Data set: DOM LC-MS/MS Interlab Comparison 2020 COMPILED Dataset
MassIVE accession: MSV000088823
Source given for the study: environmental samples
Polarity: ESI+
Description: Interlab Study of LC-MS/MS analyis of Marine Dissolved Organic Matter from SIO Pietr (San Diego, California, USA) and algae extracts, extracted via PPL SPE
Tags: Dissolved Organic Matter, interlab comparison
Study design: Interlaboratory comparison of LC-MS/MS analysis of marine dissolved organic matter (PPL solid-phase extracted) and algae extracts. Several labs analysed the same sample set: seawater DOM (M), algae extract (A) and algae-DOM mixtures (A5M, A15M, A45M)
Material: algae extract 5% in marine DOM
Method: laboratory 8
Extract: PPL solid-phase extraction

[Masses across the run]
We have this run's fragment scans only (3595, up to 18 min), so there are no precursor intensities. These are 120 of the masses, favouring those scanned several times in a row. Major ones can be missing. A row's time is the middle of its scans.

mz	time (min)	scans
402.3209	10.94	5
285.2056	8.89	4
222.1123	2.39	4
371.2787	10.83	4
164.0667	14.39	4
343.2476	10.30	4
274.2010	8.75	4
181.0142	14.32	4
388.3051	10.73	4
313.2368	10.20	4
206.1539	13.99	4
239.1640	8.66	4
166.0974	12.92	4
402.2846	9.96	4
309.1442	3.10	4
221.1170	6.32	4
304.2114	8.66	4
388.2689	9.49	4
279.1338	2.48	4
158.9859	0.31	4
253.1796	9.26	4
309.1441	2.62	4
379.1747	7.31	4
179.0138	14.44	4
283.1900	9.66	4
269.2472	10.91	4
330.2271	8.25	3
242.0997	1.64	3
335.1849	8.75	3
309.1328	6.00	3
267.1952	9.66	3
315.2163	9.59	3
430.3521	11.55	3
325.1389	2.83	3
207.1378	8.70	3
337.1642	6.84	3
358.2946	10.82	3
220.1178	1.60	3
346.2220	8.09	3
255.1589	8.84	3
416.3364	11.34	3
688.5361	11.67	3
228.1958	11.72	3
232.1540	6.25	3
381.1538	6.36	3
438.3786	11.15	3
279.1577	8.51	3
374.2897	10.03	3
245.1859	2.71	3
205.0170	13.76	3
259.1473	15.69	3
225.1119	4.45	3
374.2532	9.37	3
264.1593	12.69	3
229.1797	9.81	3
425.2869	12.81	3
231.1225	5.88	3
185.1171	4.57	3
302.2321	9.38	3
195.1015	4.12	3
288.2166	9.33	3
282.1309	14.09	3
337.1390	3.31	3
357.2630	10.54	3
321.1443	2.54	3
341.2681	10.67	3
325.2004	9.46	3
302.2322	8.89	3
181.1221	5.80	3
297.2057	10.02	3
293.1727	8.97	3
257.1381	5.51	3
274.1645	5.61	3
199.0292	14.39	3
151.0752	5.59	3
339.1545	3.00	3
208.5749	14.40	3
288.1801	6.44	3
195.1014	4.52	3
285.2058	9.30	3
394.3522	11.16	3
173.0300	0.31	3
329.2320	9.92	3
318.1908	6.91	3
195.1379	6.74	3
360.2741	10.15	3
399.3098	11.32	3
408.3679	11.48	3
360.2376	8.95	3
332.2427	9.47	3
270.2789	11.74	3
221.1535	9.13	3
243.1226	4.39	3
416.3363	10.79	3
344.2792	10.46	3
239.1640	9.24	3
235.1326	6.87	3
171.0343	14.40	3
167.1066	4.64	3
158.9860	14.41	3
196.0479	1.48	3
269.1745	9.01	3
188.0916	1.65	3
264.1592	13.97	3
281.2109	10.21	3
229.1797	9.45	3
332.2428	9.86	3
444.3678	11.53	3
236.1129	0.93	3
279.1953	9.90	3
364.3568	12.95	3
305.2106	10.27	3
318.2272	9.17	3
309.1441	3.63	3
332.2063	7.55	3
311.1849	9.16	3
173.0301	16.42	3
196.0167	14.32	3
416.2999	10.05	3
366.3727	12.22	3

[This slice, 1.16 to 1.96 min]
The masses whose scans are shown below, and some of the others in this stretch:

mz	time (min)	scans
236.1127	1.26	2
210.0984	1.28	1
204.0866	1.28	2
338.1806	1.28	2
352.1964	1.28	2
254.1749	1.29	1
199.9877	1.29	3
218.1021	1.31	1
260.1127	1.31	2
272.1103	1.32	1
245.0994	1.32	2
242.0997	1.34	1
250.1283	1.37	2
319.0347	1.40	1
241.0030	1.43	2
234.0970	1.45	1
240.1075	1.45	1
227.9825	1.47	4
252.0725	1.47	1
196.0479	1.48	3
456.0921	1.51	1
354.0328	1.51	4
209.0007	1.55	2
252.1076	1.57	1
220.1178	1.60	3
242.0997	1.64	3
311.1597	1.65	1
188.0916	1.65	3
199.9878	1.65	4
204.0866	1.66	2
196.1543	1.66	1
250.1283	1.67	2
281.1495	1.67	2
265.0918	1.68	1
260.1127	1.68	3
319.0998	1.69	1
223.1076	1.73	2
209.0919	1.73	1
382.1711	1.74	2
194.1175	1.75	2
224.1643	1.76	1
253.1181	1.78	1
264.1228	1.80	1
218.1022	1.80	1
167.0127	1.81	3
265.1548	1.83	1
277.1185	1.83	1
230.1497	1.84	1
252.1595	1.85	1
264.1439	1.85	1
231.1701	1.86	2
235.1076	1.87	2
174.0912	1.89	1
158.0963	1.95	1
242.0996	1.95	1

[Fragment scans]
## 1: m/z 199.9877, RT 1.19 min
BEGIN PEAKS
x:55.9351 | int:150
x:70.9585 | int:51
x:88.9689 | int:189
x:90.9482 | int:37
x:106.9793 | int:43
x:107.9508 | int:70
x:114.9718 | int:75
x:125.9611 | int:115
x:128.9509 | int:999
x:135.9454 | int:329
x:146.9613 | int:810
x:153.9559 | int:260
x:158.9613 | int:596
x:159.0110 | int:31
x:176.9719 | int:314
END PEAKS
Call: Likely inorganic or metal-containing ion.

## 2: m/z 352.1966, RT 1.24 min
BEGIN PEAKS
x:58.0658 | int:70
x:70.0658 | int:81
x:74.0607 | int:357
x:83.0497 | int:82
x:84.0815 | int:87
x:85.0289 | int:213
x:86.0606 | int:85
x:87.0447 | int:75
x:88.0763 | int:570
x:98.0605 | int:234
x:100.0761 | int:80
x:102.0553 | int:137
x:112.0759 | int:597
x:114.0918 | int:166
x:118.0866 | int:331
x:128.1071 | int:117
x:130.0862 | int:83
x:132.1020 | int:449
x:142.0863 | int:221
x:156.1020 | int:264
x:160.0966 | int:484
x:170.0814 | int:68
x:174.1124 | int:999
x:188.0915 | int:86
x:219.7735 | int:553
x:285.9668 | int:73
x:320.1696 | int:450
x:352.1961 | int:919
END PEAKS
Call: Likely formula C15H29NO8 ([M+H]+, ion C15H30NO8+).
Fragment ions: 58.0658 = C3H8N+; 70.0658 = C4H8N+; 74.0607 = C3H8NO+; 83.0497 = C5H7O+; 84.0815 = C5H10N+; 85.0289 = C4H5O2+; 86.0606 = C4H8NO+; 87.0447 = C4H7O2+; 88.0763 = C4H10NO+; 98.0605 = C5H8NO+; 100.0761 = C5H10NO+; 102.0553 = C4H8NO2+; 112.0759 = C6H10NO+; 114.0918 = C6H12NO+; 118.0866 = C5H12NO2+; 128.1071 = C7H14NO+; 130.0862 = C6H12NO2+; 132.1020 = C6H14NO2+; 142.0863 = C7H12NO2+; 156.1020 = C8H14NO2+; 160.0966 = C7H14NO3+; 170.0814 = C8H12NO3+; 174.1124 = C8H16NO3+; 188.0915 = C8H14NO4+; 352.1961 = C15H30NO8+ precursor

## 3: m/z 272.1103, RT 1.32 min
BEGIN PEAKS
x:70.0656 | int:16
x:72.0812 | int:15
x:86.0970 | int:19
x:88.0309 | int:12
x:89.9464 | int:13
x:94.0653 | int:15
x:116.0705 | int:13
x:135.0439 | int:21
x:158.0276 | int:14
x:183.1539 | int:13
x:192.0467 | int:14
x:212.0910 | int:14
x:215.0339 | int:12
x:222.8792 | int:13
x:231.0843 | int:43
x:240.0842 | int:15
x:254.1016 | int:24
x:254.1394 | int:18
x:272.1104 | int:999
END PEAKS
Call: Likely formula C10H19NO6 ([M+Na]+, ion C10H19NNaO6+). Class: Organooxygen compounds. Another ion of the same compound would help confirm this.
Fragment ions: 70.0656 = C4H8N+; 72.0812 = C4H10N+; 86.0970 = C5H12N+; 88.0309 = C7H4+•; 94.0653 = C6H8N+; 116.0705 = C5H10NO2+; 135.0439 = C8H7O2+; 231.0843 = C8H16NaO6+ loss of C2H3N; 240.0842 = C9H15NNaO5+ loss of CH4O; 272.1104 = C10H19NNaO6+ precursor

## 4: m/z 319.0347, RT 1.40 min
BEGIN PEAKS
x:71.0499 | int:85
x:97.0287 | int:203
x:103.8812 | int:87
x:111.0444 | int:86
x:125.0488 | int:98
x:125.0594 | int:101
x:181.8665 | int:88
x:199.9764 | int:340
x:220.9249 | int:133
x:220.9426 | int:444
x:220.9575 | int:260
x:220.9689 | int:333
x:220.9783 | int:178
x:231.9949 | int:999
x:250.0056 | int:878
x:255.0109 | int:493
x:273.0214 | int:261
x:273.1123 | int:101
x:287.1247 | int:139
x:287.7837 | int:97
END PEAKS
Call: By mass alone: 111.0444 C6H7O2+, 97.0287 C5H5O2+. No formula scored well. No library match.

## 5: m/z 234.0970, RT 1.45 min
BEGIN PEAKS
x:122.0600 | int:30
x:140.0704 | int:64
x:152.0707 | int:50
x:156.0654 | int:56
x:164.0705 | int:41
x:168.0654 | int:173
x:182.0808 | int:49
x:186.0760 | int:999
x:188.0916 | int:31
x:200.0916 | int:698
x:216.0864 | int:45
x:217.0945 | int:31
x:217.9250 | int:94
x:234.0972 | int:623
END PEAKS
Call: Likely formula C9H15NO6 ([M+H]+, ion C9H16NO6+).
Fragment ions: 140.0704 = C7H10NO2+ loss of C2H6O4; 152.0707 = C8H10NO2+; 156.0654 = C7H10NO3+ loss of C2H6O3; 168.0654 = C8H10NO3+; 186.0760 = C8H12NO4+ loss of CH4O2; 216.0864 = C9H14NO5+ loss of H2O; 234.0972 = C9H16NO6+ precursor

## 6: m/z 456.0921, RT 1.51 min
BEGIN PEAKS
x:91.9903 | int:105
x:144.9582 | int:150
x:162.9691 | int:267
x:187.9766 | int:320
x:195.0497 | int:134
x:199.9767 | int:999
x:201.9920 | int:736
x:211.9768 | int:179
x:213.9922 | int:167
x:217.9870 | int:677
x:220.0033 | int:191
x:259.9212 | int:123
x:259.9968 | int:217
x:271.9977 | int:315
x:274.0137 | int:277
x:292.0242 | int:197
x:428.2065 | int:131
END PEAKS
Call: Reads as iron adduct ion (FeC15H28O12+).

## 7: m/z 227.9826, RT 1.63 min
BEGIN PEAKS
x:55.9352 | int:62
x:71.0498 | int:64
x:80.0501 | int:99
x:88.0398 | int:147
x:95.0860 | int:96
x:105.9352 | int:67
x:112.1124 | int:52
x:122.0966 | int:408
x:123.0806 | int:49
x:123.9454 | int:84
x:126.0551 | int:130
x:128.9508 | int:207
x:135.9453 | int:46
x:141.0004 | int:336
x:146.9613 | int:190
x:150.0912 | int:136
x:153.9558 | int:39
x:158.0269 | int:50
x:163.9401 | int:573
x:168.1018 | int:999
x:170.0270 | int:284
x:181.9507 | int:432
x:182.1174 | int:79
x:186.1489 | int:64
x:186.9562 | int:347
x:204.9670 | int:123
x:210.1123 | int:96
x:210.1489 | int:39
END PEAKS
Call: Reads as iron adduct ion (FeC6H8N2O4+).

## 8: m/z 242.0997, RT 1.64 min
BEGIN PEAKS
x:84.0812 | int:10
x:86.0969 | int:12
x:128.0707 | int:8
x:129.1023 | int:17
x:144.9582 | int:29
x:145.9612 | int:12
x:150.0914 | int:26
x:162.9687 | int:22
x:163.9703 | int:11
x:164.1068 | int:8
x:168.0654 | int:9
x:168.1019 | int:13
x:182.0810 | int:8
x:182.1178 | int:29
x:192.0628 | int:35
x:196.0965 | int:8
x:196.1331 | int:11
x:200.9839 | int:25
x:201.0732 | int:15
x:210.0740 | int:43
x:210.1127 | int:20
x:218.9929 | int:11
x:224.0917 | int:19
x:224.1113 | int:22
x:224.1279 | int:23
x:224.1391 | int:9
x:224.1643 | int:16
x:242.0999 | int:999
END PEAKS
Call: Likely formula C9H17NO5 ([M+Na]+, ion C9H17NNaO5+).

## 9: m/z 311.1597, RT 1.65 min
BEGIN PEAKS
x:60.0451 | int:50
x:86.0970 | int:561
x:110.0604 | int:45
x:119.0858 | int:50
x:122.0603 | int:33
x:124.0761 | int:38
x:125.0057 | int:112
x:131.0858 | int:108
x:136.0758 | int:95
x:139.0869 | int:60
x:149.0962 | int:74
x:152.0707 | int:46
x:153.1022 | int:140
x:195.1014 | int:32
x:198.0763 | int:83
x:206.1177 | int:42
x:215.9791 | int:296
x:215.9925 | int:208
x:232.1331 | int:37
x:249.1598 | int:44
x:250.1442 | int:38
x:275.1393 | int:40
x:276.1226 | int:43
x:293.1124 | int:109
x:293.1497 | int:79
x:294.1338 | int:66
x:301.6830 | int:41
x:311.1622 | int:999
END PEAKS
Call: Likely formula C15H22N2O5 ([M+H]+, ion C15H23N2O5+). Class: Carboxylic acids and derivatives.
Ranked candidates for C15H22N2O5 [M+H]+: CC(C)CC(N)C(=O)NC(Cc1ccc(O)c(O)c1)C(=O)O 0.08; CCC(C)C(N)C(=O)NC(Cc1ccc(O)c(O)c1)C(=O)O (in silico) 0.03; other 0.89
Fragment ions: 60.0451 = C2H6NO+; 86.0970 = C5H12N+; 110.0604 = C6H8NO+; 119.0858 = C9H11+; 122.0603 = C7H8NO+; 124.0761 = C7H10NO+; 131.0858 = C10H11+; 136.0758 = C8H10NO+; 139.0869 = C7H11N2O+; 149.0962 = C10H13O+; 152.0707 = C8H10NO2+; 153.1022 = C8H13N2O+; 195.1014 = C11H15O3+; 198.0763 = C9H12NO4+; 206.1177 = C12H16NO2+; 232.1331 = C14H18NO2+ loss of CH5NO3; 249.1598 = C14H21N2O2+ loss of CH2O3; 250.1442 = C14H20NO3+ loss of CH3NO2; 275.1393 = C15H19N2O3+ loss of 2 H2O; 276.1226 = C15H18NO4+ loss of H2O + NH3; 293.1497 = C15H21N2O4+ loss of H2O; 294.1338 = C15H20NO5+ loss of NH3; 311.1622 = C15H23N2O5+ precursor

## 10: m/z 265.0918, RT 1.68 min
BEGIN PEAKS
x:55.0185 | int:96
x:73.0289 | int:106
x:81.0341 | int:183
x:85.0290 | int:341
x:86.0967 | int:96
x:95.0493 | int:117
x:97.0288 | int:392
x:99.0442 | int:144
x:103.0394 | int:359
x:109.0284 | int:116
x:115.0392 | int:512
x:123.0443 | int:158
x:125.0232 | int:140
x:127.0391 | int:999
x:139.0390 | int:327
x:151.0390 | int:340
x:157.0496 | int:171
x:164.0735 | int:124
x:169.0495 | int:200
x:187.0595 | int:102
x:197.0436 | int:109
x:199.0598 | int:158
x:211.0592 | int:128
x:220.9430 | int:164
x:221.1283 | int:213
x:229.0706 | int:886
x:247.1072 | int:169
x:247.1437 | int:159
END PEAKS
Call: The ion is C10H17O8+.
Fragment ions: 55.0185 = C3H3O+; 73.0289 = C3H5O2+; 81.0341 = C5H5O+; 85.0290 = C4H5O2+; 95.0493 = C6H7O+; 97.0288 = C5H5O2+; 99.0442 = C5H7O2+; 103.0394 = C4H7O3+; 109.0284 = C6H5O2+; 115.0392 = C5H7O3+; 123.0443 = C7H7O2+; 125.0232 = C6H5O3+; 127.0391 = C6H7O3+; 139.0390 = C7H7O3+; 151.0390 = C8H7O3+; 157.0496 = C7H9O4+; 169.0495 = C8H9O4+; 187.0595 = C8H11O5+ loss of C2H6O3; 199.0598 = C9H11O5+; 229.0706 = C10H13O6+ loss of 2 H2O

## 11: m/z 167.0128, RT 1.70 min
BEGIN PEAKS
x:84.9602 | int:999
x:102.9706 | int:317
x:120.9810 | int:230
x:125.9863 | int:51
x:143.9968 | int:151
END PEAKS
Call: Likely inorganic or metal-containing ion.

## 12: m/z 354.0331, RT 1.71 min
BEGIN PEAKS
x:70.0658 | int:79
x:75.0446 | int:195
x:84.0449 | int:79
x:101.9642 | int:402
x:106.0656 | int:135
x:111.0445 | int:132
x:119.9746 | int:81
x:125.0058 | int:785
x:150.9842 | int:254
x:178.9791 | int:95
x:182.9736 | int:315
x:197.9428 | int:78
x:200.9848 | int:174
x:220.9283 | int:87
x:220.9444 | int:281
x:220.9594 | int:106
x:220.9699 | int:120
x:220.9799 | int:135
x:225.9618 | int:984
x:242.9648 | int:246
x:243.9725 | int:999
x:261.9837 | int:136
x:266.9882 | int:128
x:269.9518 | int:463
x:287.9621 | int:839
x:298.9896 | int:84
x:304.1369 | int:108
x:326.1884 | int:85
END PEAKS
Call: Likely inorganic or metal-containing ion.

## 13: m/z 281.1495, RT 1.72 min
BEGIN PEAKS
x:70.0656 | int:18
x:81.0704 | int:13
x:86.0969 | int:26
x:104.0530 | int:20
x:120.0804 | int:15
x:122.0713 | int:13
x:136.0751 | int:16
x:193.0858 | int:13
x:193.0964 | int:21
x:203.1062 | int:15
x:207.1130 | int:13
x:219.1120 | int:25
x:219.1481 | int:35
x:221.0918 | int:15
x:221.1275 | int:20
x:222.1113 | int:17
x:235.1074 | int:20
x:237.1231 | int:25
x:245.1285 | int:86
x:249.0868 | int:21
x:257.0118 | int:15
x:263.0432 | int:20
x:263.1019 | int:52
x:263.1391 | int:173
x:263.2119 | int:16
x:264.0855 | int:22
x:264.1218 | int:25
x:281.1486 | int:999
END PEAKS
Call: Best ion formula, uncertain: C14H21N2O4+.
Fragment ions: 70.0656 = C4H8N+; 81.0704 = C6H9+; 86.0969 = C5H12N+; 120.0804 = C8H10N+; 136.0751 = C8H10NO+; 193.0858 = C11H13O3+ loss of C3H8N2O; 203.1062 = C13H15O2+ loss of CH6N2O2; 207.1130 = C11H15N2O2+ loss of C3H6O2; 221.0918 = C11H13N2O3+ loss of C3H8O; 235.1074 = C12H15N2O3+ loss of C2H6O; 237.1231 = C12H17N2O3+ loss of C2H4O; 245.1285 = C14H17N2O2+ loss of 2 H2O; 263.1391 = C14H19N2O3+ loss of H2O; 281.1486 = C14H21N2O4+ precursor

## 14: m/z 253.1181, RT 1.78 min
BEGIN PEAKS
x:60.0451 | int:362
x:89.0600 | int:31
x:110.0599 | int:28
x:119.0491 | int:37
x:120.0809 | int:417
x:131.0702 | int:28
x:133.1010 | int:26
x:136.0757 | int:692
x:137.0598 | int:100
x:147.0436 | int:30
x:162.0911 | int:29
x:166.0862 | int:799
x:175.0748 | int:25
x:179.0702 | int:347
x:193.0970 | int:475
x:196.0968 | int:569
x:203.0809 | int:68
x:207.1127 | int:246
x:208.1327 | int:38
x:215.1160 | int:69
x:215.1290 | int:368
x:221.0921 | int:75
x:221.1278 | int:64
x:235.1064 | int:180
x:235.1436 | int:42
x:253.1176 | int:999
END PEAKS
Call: Likely formula C12H16N2O4 ([M+H]+, ion C12H17N2O4+). Class: Carboxylic acids and derivatives.
Ranked candidates for C12H16N2O4 [M+H]+: COC(=O)C(Cc1ccc(O)cc1)NC(=O)CN 0.17; other 0.83
Fragment ions: 60.0451 = C2H6NO+; 119.0491 = C8H7O+; 120.0809 = C8H10N+; 136.0757 = C8H10NO+; 137.0598 = C8H9O2+; 166.0862 = C9H12NO2+ loss of C3H5NO2; 179.0702 = C10H11O3+ loss of C2H6N2O; 193.0970 = C10H13N2O2+ loss of C2H4O2; 196.0968 = C10H14NO3+ loss of C2H3NO; 203.0809 = C11H11N2O2+; 207.1127 = C11H15N2O2+ loss of CH2O2; 221.0921 = C11H13N2O3+ loss of CH4O; 253.1176 = C12H17N2O4+ precursor

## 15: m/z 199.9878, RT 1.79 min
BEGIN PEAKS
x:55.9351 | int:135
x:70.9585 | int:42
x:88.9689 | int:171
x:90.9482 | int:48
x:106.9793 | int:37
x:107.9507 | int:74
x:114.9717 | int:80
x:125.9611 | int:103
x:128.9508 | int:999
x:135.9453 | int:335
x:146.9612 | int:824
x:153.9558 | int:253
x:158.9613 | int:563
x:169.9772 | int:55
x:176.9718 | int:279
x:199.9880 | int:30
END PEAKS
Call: Likely inorganic or metal-containing ion.

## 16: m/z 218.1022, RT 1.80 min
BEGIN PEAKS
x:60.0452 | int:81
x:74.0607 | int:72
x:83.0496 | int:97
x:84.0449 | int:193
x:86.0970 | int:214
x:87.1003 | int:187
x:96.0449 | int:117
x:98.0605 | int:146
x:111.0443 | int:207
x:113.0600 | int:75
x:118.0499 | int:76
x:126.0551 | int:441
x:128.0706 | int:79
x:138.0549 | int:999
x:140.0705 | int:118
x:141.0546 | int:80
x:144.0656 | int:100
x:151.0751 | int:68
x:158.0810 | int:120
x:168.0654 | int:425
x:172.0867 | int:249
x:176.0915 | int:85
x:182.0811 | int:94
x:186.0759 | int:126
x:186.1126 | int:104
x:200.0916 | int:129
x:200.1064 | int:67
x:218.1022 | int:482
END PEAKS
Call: The ion is C9H16NO5+. May be an in-source fragment.
Fragment ions: 60.0452 = C2H6NO+; 74.0607 = C3H8NO+; 83.0496 = C5H7O+; 84.0449 = C4H6NO+; 86.0970 = C5H12N+; 96.0449 = C5H6NO+; 98.0605 = C5H8NO+; 111.0443 = C6H7O2+; 113.0600 = C6H9O2+; 118.0499 = C4H8NO3+; 126.0551 = C6H8NO2+ loss of C3H8O3; 128.0706 = C6H10NO2+ loss of C3H6O3; 138.0549 = C7H8NO2+; 140.0705 = C7H10NO2+ loss of C2H6O3; 141.0546 = C7H9O3+ loss of C2H7NO2; 144.0656 = C6H10NO3+ loss of C3H6O2; 158.0810 = C7H12NO3+ loss of C2H4O2; 168.0654 = C8H10NO3+; 176.0915 = C7H14NO4+ loss of C2H2O; 182.0811 = C9H12NO3+ loss of 2 H2O; 186.0759 = C8H12NO4+ loss of CH4O; 200.0916 = C9H14NO4+ loss of H2O; 218.1022 = C9H16NO5+ precursor

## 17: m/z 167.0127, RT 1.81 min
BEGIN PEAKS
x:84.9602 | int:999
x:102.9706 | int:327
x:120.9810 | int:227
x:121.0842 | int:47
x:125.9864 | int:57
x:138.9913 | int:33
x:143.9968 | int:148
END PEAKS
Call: Likely inorganic or metal-containing ion.

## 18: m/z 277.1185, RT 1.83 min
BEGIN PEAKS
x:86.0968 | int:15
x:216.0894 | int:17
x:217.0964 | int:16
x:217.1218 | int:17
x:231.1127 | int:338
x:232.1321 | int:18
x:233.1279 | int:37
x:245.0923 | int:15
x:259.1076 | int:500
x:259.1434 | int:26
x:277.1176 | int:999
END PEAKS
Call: The ion is C14H17N2O4+.
Fragment ions: 231.1127 = C13H15N2O2+ loss of CH2O2; 233.1279 = C13H17N2O2+ loss of CO2; 259.1076 = C14H15N2O3+ loss of H2O; 277.1176 = C14H17N2O4+ precursor

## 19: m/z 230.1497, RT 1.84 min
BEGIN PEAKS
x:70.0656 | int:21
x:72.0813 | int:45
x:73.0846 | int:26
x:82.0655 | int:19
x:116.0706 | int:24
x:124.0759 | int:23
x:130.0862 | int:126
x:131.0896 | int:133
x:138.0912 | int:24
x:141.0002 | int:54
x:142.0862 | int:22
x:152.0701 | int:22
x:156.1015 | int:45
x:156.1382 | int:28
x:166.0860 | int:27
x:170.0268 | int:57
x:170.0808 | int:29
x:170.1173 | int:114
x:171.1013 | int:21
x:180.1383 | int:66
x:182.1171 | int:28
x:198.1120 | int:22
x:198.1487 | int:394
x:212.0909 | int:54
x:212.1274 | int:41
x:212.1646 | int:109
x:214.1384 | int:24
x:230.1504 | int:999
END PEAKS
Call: By mass alone: 156.1382 C9H18NO+, 142.0862 C7H12NO2+, 138.0912 C8H12NO+, 130.0862 C6H12NO2+, 124.0759 C7H10NO+, 116.0706 C5H10NO2+, 72.0813 C4H10N+, 70.0656 C4H8N+. No formula scored well. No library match.

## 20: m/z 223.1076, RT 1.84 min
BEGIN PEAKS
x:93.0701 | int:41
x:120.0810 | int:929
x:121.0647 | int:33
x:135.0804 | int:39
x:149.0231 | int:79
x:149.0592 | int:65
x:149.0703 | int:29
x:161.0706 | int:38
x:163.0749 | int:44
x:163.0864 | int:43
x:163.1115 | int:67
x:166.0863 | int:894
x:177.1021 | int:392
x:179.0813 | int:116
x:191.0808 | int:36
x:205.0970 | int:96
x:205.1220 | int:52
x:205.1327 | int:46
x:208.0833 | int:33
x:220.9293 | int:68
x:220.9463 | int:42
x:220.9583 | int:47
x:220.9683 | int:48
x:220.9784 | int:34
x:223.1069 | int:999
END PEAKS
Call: [M+H]+ of C11H14N2O3; a weak lead is Glycyl-phenylalanine, NCC(=O)NC(Cc1ccccc1)C(=O)O or something close to it. Class: Carboxylic acids and derivatives.
Ranked candidates for C11H14N2O3 [M+H]+: Glycyl-phenylalanine, NCC(=O)NC(Cc1ccccc1)C(=O)O 0.37; other 0.63
Fragment ions: 93.0701 = C7H9+; 120.0810 = C8H10N+; 135.0804 = C9H11O+ loss of C2H4N2O2; 149.0231 = C8H5O3+ loss of C3H10N2; 149.0592 = C9H9O2+ loss of C2H6N2O; 161.0706 = C9H9N2O+ loss of C2H6O2; 163.0749 = C10H11O2+ loss of CH4N2O; 163.0864 = C9H11N2O+ loss of C2H4O2; 166.0863 = C9H12NO2+ loss of C2H3NO; 177.1021 = C10H13N2O+ loss of CH2O2; 179.0813 = C9H11N2O2+ loss of C2H4O; 205.0970 = C11H13N2O2+ loss of H2O; 223.1069 = C11H15N2O3+ precursor

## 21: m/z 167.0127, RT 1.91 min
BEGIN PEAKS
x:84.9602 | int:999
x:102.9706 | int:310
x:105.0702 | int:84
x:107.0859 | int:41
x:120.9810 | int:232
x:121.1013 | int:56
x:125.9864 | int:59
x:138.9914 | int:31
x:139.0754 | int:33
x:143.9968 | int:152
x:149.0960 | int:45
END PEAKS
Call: Likely inorganic or metal-containing ion.

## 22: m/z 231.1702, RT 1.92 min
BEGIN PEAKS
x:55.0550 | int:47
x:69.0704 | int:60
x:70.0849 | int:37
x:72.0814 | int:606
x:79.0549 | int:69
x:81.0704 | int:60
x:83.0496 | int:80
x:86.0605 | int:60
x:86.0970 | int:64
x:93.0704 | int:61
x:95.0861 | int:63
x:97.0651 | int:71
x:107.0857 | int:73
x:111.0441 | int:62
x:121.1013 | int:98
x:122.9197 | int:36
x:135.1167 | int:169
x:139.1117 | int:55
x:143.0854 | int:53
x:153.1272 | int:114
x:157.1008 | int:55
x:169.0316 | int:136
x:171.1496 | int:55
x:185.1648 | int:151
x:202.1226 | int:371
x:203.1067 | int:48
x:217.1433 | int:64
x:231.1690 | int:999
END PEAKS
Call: Losses from the precursor: CH2O2 to 185.1648. By mass alone: 171.1496 C9H19N2O+, 139.1117 C9H15O+, 135.1167 C10H15+, 121.1013 C9H13+, 107.0857 C8H11+, 97.0651 C6H9O+, 95.0861 C7H11+, 86.0970 C5H12N+, 86.0605 C4H8NO+, 83.0496 C5H7O+, 81.0704 C6H9+, 69.0704 C5H9+. No formula scored well. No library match.

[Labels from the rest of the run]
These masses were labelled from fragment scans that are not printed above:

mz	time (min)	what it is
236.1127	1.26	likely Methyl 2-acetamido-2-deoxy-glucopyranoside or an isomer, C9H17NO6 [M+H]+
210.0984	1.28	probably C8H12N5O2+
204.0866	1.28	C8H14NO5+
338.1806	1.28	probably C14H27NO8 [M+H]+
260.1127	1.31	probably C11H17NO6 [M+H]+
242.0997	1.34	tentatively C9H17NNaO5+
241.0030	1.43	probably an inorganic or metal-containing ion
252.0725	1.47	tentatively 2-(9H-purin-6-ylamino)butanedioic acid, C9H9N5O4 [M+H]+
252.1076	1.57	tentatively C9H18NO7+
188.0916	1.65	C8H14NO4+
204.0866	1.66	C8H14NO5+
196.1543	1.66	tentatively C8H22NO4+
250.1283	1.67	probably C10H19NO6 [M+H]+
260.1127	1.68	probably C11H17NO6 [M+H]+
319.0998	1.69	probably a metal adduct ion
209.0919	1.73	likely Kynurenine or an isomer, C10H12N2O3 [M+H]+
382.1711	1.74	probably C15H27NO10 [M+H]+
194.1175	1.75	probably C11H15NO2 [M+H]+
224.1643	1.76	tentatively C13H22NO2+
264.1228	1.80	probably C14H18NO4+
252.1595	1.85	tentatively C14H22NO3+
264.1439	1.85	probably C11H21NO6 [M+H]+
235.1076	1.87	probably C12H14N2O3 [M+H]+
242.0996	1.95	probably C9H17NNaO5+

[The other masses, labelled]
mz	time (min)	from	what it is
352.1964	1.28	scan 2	probably C15H29NO8 [M+H]+
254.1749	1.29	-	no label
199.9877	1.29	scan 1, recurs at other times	probably an inorganic or metal-containing ion (perhaps background, or a peak's tail)
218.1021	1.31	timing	probably [M+H-H2O]+ of the molecule that gives 236.1127 (likely Methyl 2-acetamido-2-deoxy-glucopyranoside or an isomer)
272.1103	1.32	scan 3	probably C10H19NO6 [M+Na]+
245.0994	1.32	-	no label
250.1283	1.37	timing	probably [M+H]+ of the molecule that gives 272.1103 (C10H19NO6)
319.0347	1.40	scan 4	no label
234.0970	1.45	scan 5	probably C9H15NO6 [M+H]+
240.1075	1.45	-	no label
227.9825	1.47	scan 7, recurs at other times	probably an iron adduct ion (perhaps background, or a peak's tail)
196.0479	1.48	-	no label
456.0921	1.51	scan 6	probably an iron adduct ion
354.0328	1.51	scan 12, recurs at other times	probably an inorganic or metal-containing ion (perhaps background, or a peak's tail)
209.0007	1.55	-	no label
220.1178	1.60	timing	probably [M+H]+ of the molecule that gives 242.0997 (C9H17NO5)
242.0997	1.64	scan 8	probably C9H17NO5 [M+Na]+
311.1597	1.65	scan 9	probably C15H22N2O5 [M+H]+
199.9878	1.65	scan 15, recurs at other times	probably an inorganic or metal-containing ion (perhaps background, or a peak's tail)
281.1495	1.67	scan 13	tentatively C14H21N2O4+
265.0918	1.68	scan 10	C10H17O8+
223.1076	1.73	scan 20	tentatively Glycyl-phenylalanine or an isomer, C11H14N2O3 [M+H]+
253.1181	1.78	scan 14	probably C12H16N2O4 [M+H]+
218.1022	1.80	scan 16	C9H16NO5+
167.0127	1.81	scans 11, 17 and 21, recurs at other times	probably an inorganic or metal-containing ion (perhaps background, or a peak's tail)
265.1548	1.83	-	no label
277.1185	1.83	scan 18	C14H17N2O4+
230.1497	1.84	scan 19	no label
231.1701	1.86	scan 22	no label
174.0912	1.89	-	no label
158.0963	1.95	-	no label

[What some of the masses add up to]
- At 1.26 min, 2 masses probably come from one molecule, likely Methyl 2-acetamido-2-deoxy-glucopyranoside or an isomer (C9H17NO6): 236.1127 [M+H]+ and 218.1021 [M+H-H2O]+.
- At 1.32 min, 2 masses probably come from one molecule, C10H19NO6: 272.1103 [M+Na]+ and 250.1283 [M+H]+.
- At 1.64 min, 2 masses probably come from one molecule, C9H17NO5: 242.0997 [M+Na]+ and 220.1178 [M+H]+.